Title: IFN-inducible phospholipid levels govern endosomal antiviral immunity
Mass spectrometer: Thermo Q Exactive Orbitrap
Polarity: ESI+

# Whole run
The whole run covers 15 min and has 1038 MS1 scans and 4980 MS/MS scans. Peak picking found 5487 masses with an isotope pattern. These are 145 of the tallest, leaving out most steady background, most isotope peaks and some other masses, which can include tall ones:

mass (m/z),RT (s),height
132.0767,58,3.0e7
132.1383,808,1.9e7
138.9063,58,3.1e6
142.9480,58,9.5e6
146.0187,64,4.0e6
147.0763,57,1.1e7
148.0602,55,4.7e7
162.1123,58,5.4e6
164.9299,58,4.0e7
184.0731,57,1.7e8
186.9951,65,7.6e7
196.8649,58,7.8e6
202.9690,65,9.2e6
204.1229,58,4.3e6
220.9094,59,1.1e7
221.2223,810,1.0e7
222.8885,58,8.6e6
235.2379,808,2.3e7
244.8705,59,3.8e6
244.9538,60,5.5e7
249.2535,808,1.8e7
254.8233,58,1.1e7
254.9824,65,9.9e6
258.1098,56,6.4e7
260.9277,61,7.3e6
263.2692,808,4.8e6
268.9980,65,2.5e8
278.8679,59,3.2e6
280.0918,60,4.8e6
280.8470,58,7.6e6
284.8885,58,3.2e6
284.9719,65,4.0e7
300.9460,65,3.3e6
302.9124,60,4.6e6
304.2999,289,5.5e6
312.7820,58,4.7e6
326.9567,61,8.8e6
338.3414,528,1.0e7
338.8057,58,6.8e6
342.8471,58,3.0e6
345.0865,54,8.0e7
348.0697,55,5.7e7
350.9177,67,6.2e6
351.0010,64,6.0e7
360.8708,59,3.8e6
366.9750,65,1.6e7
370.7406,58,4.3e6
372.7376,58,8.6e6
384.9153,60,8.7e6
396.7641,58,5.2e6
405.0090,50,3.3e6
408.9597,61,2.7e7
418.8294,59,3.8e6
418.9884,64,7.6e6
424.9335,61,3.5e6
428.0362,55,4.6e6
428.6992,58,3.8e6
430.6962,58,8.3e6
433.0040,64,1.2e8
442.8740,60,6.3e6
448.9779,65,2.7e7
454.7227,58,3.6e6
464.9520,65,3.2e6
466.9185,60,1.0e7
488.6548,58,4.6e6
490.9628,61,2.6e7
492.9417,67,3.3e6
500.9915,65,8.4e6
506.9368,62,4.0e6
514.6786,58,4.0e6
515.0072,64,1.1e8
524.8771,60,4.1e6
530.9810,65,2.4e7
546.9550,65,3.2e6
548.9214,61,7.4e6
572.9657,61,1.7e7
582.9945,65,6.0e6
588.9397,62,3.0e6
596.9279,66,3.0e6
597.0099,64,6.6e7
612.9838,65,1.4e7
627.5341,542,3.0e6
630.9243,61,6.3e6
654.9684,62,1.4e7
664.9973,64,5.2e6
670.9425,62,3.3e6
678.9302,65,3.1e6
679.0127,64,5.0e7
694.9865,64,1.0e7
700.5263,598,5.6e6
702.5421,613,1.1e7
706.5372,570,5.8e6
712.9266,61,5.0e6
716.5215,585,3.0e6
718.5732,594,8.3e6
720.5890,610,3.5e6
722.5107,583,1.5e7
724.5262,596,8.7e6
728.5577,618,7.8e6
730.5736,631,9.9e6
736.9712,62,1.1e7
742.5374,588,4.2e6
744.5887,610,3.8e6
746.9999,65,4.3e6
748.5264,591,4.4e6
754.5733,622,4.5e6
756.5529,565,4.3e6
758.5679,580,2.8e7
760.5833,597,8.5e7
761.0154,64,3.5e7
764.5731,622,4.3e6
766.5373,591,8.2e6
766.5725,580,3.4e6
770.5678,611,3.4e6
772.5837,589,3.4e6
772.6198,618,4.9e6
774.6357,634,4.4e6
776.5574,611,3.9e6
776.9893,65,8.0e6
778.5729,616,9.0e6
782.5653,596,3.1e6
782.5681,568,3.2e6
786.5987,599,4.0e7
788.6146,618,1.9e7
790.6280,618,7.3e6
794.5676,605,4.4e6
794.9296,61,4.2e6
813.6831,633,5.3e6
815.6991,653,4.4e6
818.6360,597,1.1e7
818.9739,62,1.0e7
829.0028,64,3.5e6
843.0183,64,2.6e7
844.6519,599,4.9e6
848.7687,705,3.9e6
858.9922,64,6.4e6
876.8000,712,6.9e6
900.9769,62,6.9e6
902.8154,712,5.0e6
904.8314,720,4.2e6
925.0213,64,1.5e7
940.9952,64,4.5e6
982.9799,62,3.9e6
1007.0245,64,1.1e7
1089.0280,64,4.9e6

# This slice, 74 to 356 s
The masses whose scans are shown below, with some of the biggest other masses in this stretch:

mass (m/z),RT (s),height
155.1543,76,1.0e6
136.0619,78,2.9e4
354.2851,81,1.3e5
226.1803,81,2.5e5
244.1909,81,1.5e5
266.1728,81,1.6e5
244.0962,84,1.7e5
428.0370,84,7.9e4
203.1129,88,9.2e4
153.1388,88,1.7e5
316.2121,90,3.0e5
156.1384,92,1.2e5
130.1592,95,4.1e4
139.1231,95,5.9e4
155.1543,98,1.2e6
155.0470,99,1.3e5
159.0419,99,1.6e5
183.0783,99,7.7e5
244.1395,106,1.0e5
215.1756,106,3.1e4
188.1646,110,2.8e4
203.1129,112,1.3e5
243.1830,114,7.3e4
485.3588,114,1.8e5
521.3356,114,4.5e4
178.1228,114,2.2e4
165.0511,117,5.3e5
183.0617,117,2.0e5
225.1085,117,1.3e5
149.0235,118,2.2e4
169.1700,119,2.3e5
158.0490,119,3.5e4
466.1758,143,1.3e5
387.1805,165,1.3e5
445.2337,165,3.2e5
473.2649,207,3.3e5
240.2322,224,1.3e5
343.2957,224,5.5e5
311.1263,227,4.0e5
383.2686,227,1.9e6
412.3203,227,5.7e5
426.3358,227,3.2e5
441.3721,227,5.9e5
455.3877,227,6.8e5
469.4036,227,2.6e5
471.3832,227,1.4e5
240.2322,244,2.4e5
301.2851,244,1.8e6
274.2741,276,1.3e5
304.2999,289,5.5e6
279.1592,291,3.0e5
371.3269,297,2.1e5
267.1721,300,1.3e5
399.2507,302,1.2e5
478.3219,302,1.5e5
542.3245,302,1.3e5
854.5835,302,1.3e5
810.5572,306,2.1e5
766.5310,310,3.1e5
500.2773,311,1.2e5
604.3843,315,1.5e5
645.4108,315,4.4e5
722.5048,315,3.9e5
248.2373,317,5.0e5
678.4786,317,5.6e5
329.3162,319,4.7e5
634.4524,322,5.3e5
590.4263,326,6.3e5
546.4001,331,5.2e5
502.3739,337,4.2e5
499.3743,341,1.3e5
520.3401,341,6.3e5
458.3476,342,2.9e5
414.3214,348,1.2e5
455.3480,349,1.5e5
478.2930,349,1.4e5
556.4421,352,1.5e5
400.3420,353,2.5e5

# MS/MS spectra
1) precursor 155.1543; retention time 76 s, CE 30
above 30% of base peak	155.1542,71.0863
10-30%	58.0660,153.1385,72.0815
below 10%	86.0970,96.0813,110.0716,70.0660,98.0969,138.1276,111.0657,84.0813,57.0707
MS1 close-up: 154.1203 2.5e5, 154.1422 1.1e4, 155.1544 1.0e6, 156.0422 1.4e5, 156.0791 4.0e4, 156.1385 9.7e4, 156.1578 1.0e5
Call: The ion is C9H19N2+.
Annotated peaks:
m/z 57.0707 C4H9+ (C5H10N2 lost)
m/z 58.0660 C3H8N+ (C6H11N lost)
m/z 70.0660 C4H8N+ (C5H11N lost)
m/z 71.0863 C5H11+ (C4H8N2 lost)
m/z 72.0815 C4H10N+ (C5H9N lost)
m/z 84.0813 C5H10N+ (C4H9N lost)
m/z 86.0970 C5H12N+ (C4H7N lost)
m/z 96.0813 C6H10N+ (C3H9N lost)
m/z 98.0969 C6H12N+ (C3H7N lost)
m/z 138.1276 C9H16N+ (NH3 lost)
m/z 155.1542 C9H19N2+ (precursor)

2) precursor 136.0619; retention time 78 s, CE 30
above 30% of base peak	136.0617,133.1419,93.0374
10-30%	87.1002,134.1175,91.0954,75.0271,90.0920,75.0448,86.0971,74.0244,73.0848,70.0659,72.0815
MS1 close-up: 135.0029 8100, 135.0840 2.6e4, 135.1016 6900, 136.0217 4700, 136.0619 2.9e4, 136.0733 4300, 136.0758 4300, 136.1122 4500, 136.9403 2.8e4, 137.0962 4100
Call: Ion formula probably C5H6N5+. Possibly formed in the source. Some main peaks are unassigned, so the spectrum may be mixed.

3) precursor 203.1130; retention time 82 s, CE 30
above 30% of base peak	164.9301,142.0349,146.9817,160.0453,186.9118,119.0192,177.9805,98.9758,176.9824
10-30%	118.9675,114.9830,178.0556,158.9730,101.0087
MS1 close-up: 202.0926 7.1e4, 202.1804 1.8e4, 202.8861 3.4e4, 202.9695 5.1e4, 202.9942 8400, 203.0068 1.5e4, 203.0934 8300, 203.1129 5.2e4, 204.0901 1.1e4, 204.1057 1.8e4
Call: No confident match or formula. The spectrum may be mixed.

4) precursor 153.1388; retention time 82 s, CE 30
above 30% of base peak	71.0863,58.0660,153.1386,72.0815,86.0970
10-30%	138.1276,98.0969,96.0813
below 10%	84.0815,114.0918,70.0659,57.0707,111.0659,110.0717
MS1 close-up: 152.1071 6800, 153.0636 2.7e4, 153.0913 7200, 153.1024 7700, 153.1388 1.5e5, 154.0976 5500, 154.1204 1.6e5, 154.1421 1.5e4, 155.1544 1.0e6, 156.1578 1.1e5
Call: The ion is C9H17N2+.
Annotated peaks:
m/z 57.0707 C4H9+ (C5H8N2 lost)
m/z 58.0660 C3H8N+ (C6H9N lost)
m/z 70.0659 C4H8N+ (C5H9N lost)
m/z 71.0863 C5H11+ (C4H6N2 lost)
m/z 72.0815 C4H10N+ (C5H7N lost)
m/z 84.0815 C5H10N+ (C4H7N lost)
m/z 86.0970 C5H12N+ (C4H5N lost)
m/z 96.0813 C6H10N+ (C3H7N lost)
m/z 98.0969 C6H12N+ (C3H5N lost)
m/z 153.1386 C9H17N2+ (precursor)

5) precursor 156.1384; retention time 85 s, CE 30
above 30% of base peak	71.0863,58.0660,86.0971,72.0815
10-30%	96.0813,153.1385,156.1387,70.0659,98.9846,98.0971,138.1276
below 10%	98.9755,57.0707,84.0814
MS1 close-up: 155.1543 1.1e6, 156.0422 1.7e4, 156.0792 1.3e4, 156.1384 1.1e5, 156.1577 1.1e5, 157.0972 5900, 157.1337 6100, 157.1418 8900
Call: Ion C9H18NO+, likely [M+H]+ of C9H17NO; structure open.
Annotated peaks:
m/z 57.0707 C4H9+ (C5H9NO lost)
m/z 58.0660 C3H8N+ (C6H10O lost)
m/z 70.0659 C4H8N+ (C5H10O lost)
m/z 71.0863 C5H11+ (C4H7NO lost)
m/z 72.0815 C4H10N+ (C5H8O lost)
m/z 84.0814 C5H10N+ (C4H8O lost)
m/z 86.0971 C5H12N+ (C4H6O lost)
m/z 96.0813 C6H10N+ (C3H8O lost)
m/z 98.0971 C6H12N+ (C3H6O lost)
m/z 138.1276 C9H16N+ (H2O lost)
m/z 156.1387 C9H18NO+ (precursor)

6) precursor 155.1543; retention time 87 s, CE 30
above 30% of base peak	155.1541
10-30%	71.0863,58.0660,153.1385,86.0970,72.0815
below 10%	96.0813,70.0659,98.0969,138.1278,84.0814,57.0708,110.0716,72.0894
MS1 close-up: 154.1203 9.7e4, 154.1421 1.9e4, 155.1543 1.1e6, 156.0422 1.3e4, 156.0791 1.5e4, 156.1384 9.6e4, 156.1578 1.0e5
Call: The ion is C9H19N2+.
Annotated peaks:
m/z 57.0708 C4H9+ (C5H10N2 lost)
m/z 58.0660 C3H8N+ (C6H11N lost)
m/z 70.0659 C4H8N+ (C5H11N lost)
m/z 71.0863 C5H11+ (C4H8N2 lost)
m/z 72.0815 C4H10N+ (C5H9N lost)
m/z 84.0814 C5H10N+ (C4H9N lost)
m/z 86.0970 C5H12N+ (C4H7N lost)
m/z 96.0813 C6H10N+ (C3H9N lost)
m/z 98.0969 C6H12N+ (C3H7N lost)
m/z 138.1278 C9H16N+ (NH3 lost)
m/z 155.1541 C9H19N2+ (precursor)

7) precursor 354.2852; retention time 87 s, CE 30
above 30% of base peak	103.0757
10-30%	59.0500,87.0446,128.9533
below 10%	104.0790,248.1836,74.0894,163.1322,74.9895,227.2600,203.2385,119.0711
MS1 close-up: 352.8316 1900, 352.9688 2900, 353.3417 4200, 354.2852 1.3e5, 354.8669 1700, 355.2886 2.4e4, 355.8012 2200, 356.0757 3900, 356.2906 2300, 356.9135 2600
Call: Ion C17H40NO6+, likely [M+NH4]+ of C17H36O6; structure open. Likely class: Organooxygen compounds.
Chance of each structure for C17H36O6 [M+NH4]+:
CCCCOCCOCCOCOCCOCCOCCCC (0.40)
something else (0.60)
Annotated peaks:
m/z 59.0500 C3H7O+
m/z 87.0446 C4H7O2+
m/z 103.0757 C5H11O2+
m/z 119.0711 C5H11O3+

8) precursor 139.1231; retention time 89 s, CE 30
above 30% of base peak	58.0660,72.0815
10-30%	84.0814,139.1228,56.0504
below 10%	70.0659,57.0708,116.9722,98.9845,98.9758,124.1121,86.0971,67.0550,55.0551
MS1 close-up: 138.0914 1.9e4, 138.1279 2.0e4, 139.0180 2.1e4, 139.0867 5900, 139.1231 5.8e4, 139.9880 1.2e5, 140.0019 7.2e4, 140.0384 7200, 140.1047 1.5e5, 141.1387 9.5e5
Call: The ion is C8H15N2+.
Annotated peaks:
m/z 56.0504 C3H6N+ (C5H9N lost)
m/z 57.0708 C4H9+ (C4H6N2 lost)
m/z 58.0660 C3H8N+ (C5H7N lost)
m/z 70.0659 C4H8N+ (C4H7N lost)
m/z 72.0815 C4H10N+ (C4H5N lost)
m/z 84.0814 C5H10N+ (C3H5N lost)
m/z 86.0971 C5H12N+ (C3H3N lost)
m/z 139.1228 C8H15N2+ (precursor)

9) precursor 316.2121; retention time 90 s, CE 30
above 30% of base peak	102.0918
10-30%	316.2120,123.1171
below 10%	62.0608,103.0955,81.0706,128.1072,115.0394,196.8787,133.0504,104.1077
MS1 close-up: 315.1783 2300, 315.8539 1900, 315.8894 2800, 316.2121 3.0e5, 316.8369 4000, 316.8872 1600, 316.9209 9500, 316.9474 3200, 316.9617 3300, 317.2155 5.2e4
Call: Ion C16H30NO5+, likely [M+H]+ of C16H29NO5; structure open.
Chance of each structure for C16H29NO5 [M+H]+:
COC(=O)CCC(=O)OCCN1C(C)(C)CC(O)CC1(C)C (0.11)
CC1(C)CC(OC(=O)CCCC(=O)O)CC(C)(C)N1CCO (in silico) (0.03)
COC(=O)CCC(=O)OC1CC(C)(C)N(CCO)C(C)(C)C1 (in silico) (0.03)
something else (0.83)
Annotated peaks:
m/z 62.0608 C2H8NO+
m/z 102.0918 C5H12NO+
m/z 123.1171 C9H15+
m/z 316.2120 C16H30NO5+ (precursor)

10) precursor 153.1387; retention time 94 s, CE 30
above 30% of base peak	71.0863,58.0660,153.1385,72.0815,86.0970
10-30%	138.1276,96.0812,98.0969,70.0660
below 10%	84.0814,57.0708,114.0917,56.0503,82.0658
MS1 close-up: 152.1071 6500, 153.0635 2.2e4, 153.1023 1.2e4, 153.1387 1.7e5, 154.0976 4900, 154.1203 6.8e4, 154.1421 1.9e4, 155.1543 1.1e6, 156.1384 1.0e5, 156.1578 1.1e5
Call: The ion is C9H17N2+.
Annotated peaks:
m/z 56.0503 C3H6N+ (C6H11N lost)
m/z 57.0708 C4H9+ (C5H8N2 lost)
m/z 58.0660 C3H8N+ (C6H9N lost)
m/z 70.0660 C4H8N+ (C5H9N lost)
m/z 71.0863 C5H11+ (C4H6N2 lost)
m/z 72.0815 C4H10N+ (C5H7N lost)
m/z 82.0658 C5H8N+ (C4H9N lost)
m/z 84.0814 C5H10N+ (C4H7N lost)
m/z 86.0970 C5H12N+ (C4H5N lost)
m/z 96.0812 C6H10N+ (C3H7N lost)
m/z 98.0969 C6H12N+ (C3H5N lost)
m/z 153.1385 C9H17N2+ (precursor)

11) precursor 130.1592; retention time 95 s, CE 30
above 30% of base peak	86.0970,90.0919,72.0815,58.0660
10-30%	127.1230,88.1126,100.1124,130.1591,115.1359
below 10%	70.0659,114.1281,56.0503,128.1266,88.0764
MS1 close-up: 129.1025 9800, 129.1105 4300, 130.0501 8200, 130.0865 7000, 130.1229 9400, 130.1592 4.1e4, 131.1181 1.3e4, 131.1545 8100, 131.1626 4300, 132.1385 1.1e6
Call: The ion is C8H20N+.
Chance of each structure for C8H20N [M]+:
diethyl-methyl-propylazanium, CCC[N+](C)(CC)CC (0.06)
Tetraethylammonium, CC[N+](CC)(CC)CC (0.04)
something else (0.90)
Annotated peaks:
m/z 58.0660 C3H8N+ (C5H12 lost)
m/z 72.0815 C4H10N+ (C4H10 lost)
m/z 86.0970 C5H12N+ (C3H8 lost)
m/z 88.1126 C5H14N+ (C3H6 lost)
m/z 100.1124 C6H14N+ (C2H6 lost)
m/z 114.1281 C7H16N+ (CH4 lost)
m/z 130.1591 C8H20N+ (precursor)

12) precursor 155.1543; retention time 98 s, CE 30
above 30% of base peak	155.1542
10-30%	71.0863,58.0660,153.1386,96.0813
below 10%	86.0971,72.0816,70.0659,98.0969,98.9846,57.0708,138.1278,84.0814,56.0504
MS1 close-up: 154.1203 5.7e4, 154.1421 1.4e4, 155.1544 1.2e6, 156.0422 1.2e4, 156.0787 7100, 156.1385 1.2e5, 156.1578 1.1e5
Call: The ion is C9H19N2+.
Annotated peaks:
m/z 56.0504 C3H6N+ (C6H13N lost)
m/z 57.0708 C4H9+ (C5H10N2 lost)
m/z 58.0660 C3H8N+ (C6H11N lost)
m/z 70.0659 C4H8N+ (C5H11N lost)
m/z 71.0863 C5H11+ (C4H8N2 lost)
m/z 72.0816 C4H10N+ (C5H9N lost)
m/z 84.0814 C5H10N+ (C4H9N lost)
m/z 86.0971 C5H12N+ (C4H7N lost)
m/z 96.0813 C6H10N+ (C3H9N lost)
m/z 98.0969 C6H12N+ (C3H7N lost)
m/z 138.1278 C9H16N+ (NH3 lost)
m/z 155.1542 C9H19N2+ (precursor)

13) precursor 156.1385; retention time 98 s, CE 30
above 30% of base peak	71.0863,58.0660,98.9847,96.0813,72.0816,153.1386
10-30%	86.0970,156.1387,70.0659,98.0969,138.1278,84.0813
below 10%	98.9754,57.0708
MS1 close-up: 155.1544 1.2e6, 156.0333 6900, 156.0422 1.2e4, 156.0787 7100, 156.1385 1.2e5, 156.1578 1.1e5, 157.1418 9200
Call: Ion C9H18NO+, likely [M+H]+ of C9H17NO; structure open.
Annotated peaks:
m/z 57.0708 C4H9+ (C5H9NO lost)
m/z 58.0660 C3H8N+ (C6H10O lost)
m/z 70.0659 C4H8N+ (C5H10O lost)
m/z 71.0863 C5H11+ (C4H7NO lost)
m/z 72.0816 C4H10N+ (C5H8O lost)
m/z 84.0813 C5H10N+ (C4H8O lost)
m/z 86.0970 C5H12N+ (C4H6O lost)
m/z 96.0813 C6H10N+ (C3H8O lost)
m/z 98.0969 C6H12N+ (C3H6O lost)
m/z 138.1278 C9H16N+ (H2O lost)
m/z 156.1387 C9H18NO+ (precursor)

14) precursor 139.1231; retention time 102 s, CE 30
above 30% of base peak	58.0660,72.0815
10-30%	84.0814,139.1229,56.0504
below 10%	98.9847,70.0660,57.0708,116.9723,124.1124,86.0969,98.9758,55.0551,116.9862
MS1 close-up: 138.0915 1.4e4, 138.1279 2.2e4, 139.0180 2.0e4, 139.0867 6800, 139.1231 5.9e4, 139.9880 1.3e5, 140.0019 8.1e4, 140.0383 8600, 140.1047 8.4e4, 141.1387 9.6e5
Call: The ion is C8H15N2+.
Annotated peaks:
m/z 56.0504 C3H6N+ (C5H9N lost)
m/z 57.0708 C4H9+ (C4H6N2 lost)
m/z 58.0660 C3H8N+ (C5H7N lost)
m/z 70.0660 C4H8N+ (C4H7N lost)
m/z 72.0815 C4H10N+ (C4H5N lost)
m/z 84.0814 C5H10N+ (C3H5N lost)
m/z 86.0969 C5H12N+ (C3H3N lost)
m/z 139.1229 C8H15N2+ (precursor)

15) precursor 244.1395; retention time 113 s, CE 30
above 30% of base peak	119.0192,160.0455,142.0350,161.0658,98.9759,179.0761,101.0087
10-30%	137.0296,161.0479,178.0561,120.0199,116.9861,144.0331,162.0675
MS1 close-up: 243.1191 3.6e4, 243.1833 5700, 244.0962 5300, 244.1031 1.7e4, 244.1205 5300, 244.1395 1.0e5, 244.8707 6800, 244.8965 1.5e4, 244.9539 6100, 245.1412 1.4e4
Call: Unassigned.

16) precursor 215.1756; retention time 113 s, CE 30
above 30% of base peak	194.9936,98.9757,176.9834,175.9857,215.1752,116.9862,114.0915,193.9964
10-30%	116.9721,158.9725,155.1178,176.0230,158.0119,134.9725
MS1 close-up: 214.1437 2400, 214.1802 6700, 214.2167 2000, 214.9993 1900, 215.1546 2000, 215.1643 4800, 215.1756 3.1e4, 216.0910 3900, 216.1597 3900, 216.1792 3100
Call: By mass alone: 114.0915 C6H12NO+.

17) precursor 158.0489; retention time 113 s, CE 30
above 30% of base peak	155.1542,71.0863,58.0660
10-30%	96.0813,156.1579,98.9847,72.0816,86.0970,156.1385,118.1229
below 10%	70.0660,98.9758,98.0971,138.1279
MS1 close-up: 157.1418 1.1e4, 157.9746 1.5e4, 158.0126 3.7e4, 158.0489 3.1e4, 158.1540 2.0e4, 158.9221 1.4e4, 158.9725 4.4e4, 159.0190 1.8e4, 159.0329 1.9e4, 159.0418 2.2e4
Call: No confident match or formula. The spectrum may be mixed.

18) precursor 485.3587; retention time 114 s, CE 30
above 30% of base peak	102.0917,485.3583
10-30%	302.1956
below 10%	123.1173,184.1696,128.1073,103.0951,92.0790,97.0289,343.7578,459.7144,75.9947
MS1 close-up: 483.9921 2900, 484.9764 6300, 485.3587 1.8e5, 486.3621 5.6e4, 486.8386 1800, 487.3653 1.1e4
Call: [M+H]+ of C26H48N2O6, probably CC1(C)CC(OC(=O)CCC(=O)OC2CC(C)(C)N(CCO)C(C)(C)C2)CC(C)(C)N1CCO. Likely class: Piperidines.
Chance of each structure for C26H48N2O6 [M+H]+:
CC1(C)CC(OC(=O)CCC(=O)OC2CC(C)(C)N(CCO)C(C)(C)C2)CC(C)(C)N1CCO (0.71)
CCON1C(C)(C)CC(OC(=O)CCC(=O)OC2CC(C)(C)N(OCC)C(C)(C)C2)CC1(C)C (0.04)
something else (0.25)
Annotated peaks:
m/z 102.0917 C5H12NO+
m/z 123.1173 C9H15+
m/z 128.1073 C7H14NO+
m/z 184.1696 C11H22NO+
m/z 485.3583 C26H49N2O6+ (precursor)

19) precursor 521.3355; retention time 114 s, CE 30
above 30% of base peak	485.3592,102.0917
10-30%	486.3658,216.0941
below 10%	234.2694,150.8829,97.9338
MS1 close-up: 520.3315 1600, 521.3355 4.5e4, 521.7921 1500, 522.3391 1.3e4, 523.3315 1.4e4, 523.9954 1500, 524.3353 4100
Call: By mass alone: 102.0917 C5H12NO+. Ranked ion formulas (unconfirmed): C26H50ClN2O6+, score 0.09.

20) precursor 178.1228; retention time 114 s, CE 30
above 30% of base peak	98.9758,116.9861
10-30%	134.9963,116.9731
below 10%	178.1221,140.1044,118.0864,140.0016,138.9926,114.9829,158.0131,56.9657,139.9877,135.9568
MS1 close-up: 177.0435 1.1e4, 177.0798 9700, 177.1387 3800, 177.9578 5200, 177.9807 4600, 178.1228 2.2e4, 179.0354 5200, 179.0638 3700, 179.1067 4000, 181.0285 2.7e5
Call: Ion formula probably C11H16NO+. This spectrum alone may not be enough to confirm it. Some main peaks are unassigned, so the spectrum may be mixed. The spectrum may be mixed.

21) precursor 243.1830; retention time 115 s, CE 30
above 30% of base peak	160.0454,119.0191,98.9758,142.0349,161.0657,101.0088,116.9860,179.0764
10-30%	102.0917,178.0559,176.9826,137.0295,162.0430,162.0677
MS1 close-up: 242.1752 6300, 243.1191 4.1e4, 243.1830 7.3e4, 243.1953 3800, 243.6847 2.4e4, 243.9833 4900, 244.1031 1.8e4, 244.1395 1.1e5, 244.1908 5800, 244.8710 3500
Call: By mass alone: 102.0917 C5H12NO+. The spectrum may be mixed.

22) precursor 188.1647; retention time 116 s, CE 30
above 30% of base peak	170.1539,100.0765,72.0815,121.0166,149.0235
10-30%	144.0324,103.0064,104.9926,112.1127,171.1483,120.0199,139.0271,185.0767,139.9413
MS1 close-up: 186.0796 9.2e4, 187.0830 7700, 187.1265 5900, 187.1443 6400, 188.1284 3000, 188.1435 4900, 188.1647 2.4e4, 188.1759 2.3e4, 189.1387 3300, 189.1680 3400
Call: Ion formula probably C10H22NO2+. The spectrum may be mixed.
Annotated peaks:
m/z 72.0815 C4H10N+
m/z 100.0765 C5H10NO+ (C5H12O lost)
m/z 112.1127 C7H14N+ (C3H8O2 lost)
m/z 170.1539 C10H20NO+ (H2O lost)

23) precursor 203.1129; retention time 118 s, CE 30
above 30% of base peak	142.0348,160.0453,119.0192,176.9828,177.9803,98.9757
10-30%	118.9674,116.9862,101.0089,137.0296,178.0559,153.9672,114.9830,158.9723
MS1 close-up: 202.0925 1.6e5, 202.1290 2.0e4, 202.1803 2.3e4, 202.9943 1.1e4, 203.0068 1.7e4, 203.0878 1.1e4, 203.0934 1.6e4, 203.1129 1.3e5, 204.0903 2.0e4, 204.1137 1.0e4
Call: Not annotated.

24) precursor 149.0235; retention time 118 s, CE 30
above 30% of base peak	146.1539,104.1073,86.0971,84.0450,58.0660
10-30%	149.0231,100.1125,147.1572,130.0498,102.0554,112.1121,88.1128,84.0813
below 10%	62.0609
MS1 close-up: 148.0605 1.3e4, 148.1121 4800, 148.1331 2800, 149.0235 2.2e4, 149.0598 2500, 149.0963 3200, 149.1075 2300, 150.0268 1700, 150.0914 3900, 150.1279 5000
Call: By mass alone: 102.0554 C4H8NO2+, 84.0450 C4H6NO+. Commonly read as 84.0450 (glutamate or glutamine fragment), though other structures fit.

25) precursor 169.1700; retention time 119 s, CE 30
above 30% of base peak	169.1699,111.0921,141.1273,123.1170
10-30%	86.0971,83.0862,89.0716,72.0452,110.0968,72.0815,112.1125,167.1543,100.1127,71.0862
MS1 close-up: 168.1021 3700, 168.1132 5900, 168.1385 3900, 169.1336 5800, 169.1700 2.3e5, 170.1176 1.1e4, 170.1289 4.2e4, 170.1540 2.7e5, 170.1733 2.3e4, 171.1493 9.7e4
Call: Ion formula probably C10H21N2+.
Annotated peaks:
m/z 71.0862 C5H11+ (C5H10N2 lost)
m/z 72.0815 C4H10N+ (C6H11N lost)
m/z 83.0862 C6H11+ (C4H10N2 lost)
m/z 86.0971 C5H12N+ (C5H9N lost)
m/z 100.1127 C6H14N+ (C4H7N lost)
m/z 110.0968 C7H12N+ (C3H9N lost)
m/z 111.0921 C6H11N2+ (C4H10 lost)
m/z 112.1125 C7H14N+ (C3H7N lost)
m/z 123.1170 C9H15+ (CH6N2 lost)
m/z 169.1699 C10H21N2+ (precursor)

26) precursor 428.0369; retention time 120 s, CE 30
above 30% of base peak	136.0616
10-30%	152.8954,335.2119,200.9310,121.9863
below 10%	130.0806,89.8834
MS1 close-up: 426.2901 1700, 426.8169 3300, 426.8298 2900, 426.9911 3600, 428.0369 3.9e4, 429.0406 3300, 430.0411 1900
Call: [M+H]+ of C10H15N5O10P2; a weak lead is Adenosine 3',5'-diphosphate, Nc1ncnc2c1ncn2C1OC(COP(=O)(O)O)C(OP(=O)(O)O)C1O or something close to it.

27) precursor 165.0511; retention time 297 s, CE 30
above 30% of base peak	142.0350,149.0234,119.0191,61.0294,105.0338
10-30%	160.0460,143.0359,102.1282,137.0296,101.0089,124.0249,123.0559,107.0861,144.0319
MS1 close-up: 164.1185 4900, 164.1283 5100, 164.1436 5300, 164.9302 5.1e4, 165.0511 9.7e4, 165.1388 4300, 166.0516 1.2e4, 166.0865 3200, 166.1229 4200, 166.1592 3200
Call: Not annotated.

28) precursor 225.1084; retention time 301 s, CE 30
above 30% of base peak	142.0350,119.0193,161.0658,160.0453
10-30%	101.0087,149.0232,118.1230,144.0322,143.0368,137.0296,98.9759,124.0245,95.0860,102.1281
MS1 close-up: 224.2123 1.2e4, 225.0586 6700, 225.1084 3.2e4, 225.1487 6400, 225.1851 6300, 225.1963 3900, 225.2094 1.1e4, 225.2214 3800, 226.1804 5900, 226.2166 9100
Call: By mass alone: 95.0860 C7H11+. The spectrum may be mixed.

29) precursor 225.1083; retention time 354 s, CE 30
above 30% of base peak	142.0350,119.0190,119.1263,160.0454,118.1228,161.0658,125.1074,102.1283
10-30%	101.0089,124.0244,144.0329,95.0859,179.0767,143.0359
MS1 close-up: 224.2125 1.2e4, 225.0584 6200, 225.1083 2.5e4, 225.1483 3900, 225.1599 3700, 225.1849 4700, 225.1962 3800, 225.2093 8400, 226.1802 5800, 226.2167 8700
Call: By mass alone: 95.0859 C7H11+. The spectrum may be mixed.

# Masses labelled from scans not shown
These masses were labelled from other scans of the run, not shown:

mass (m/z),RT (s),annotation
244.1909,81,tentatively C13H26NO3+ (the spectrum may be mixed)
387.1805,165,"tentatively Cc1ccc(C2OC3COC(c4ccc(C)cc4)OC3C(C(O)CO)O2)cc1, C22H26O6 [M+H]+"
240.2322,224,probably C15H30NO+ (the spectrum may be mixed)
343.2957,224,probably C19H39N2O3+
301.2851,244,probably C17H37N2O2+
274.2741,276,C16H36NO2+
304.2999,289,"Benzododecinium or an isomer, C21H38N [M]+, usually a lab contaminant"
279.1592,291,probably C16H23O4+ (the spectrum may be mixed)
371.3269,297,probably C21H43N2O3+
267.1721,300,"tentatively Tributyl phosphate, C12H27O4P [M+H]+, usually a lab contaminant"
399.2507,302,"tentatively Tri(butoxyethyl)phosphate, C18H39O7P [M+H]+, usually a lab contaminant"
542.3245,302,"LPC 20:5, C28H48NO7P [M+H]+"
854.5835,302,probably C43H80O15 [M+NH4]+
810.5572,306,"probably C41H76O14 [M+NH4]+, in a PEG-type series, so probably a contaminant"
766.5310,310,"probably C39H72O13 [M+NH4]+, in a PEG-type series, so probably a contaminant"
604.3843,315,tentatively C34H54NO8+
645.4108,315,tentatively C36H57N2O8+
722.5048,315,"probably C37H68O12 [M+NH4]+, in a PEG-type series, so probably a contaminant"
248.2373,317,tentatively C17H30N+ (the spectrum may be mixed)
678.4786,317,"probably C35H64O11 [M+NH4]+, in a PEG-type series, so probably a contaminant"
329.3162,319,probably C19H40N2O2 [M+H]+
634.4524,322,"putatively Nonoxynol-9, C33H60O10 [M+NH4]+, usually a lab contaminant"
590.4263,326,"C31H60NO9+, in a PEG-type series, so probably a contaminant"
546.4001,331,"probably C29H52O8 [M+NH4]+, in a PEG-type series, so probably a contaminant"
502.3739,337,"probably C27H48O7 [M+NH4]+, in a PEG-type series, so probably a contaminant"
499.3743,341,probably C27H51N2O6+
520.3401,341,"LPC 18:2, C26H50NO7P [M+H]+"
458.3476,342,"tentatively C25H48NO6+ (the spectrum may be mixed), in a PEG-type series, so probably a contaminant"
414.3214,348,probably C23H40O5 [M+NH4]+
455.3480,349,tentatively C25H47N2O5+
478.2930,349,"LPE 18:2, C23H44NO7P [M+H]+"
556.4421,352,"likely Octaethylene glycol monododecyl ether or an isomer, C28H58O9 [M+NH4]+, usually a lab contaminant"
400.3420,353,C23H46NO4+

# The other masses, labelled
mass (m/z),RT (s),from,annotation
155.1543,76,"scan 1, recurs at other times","C9H19N2+ (perhaps background, or a peak's tail)"
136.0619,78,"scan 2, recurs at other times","tentatively C5H6N5+ (the spectrum may be mixed) (perhaps background, or a peak's tail)"
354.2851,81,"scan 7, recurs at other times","probably C17H36O6 [M+NH4]+ (perhaps background, or a peak's tail)"
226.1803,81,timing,probably [M+H-H2O]+ of the molecule that gives 244.1909 (tentatively C13H25NO3)
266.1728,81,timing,probably [M+Na]+ of the molecule that gives 244.1909 (tentatively C13H25NO3)
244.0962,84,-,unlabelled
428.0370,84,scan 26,"tentatively Adenosine 3',5'-diphosphate or an isomer, C10H15N5O10P2 [M+H]+"
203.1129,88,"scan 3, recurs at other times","unlabelled (perhaps background, or a peak's tail)"
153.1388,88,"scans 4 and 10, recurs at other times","C9H17N2+ (perhaps background, or a peak's tail)"
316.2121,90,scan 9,probably C16H29NO5 [M+H]+
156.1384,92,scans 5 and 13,probably C9H17NO [M+H]+
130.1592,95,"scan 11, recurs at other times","C8H20N+ (perhaps background, or a peak's tail)"
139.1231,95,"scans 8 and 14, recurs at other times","C8H15N2+ (perhaps background, or a peak's tail)"
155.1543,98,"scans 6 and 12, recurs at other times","C9H19N2+ (perhaps background, or a peak's tail)"
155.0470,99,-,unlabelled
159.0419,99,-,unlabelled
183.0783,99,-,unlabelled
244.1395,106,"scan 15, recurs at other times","unlabelled (perhaps background, or a peak's tail)"
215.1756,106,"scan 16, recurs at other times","unlabelled (perhaps background, or a peak's tail)"
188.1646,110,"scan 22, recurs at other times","tentatively C10H22NO2+ (the spectrum may be mixed) (perhaps background, or a peak's tail)"
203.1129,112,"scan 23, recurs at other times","unlabelled (perhaps background, or a peak's tail)"
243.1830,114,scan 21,unlabelled
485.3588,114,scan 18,"likely CC1(C)CC(OC(=O)CCC(=O)OC2CC(C)(C)N(CCO)C(C)(C)C2)CC(C)(C)N1CCO, C26H48N2O6 [M+H]+, usually a lab contaminant"
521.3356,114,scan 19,unlabelled
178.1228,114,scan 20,tentatively C11H16NO+ (the spectrum may be mixed)
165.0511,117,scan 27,unlabelled
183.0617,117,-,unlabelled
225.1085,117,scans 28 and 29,unlabelled
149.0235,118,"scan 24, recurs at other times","unlabelled (perhaps background, or a peak's tail)"
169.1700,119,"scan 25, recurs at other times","tentatively C10H21N2+ (perhaps background, or a peak's tail)"
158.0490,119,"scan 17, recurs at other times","unlabelled (perhaps background, or a peak's tail)"
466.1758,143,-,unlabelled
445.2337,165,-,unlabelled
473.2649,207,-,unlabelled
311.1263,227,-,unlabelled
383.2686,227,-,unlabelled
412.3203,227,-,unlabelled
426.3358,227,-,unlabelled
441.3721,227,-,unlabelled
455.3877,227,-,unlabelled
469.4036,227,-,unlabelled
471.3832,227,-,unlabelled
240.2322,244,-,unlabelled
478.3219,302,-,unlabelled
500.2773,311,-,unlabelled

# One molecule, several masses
- At 81 s, 3 masses probably come from one molecule, C13H25NO3: 244.1909 [M+H]+, 266.1728 [M+Na]+ and 226.1803 [M+H-H2O]+.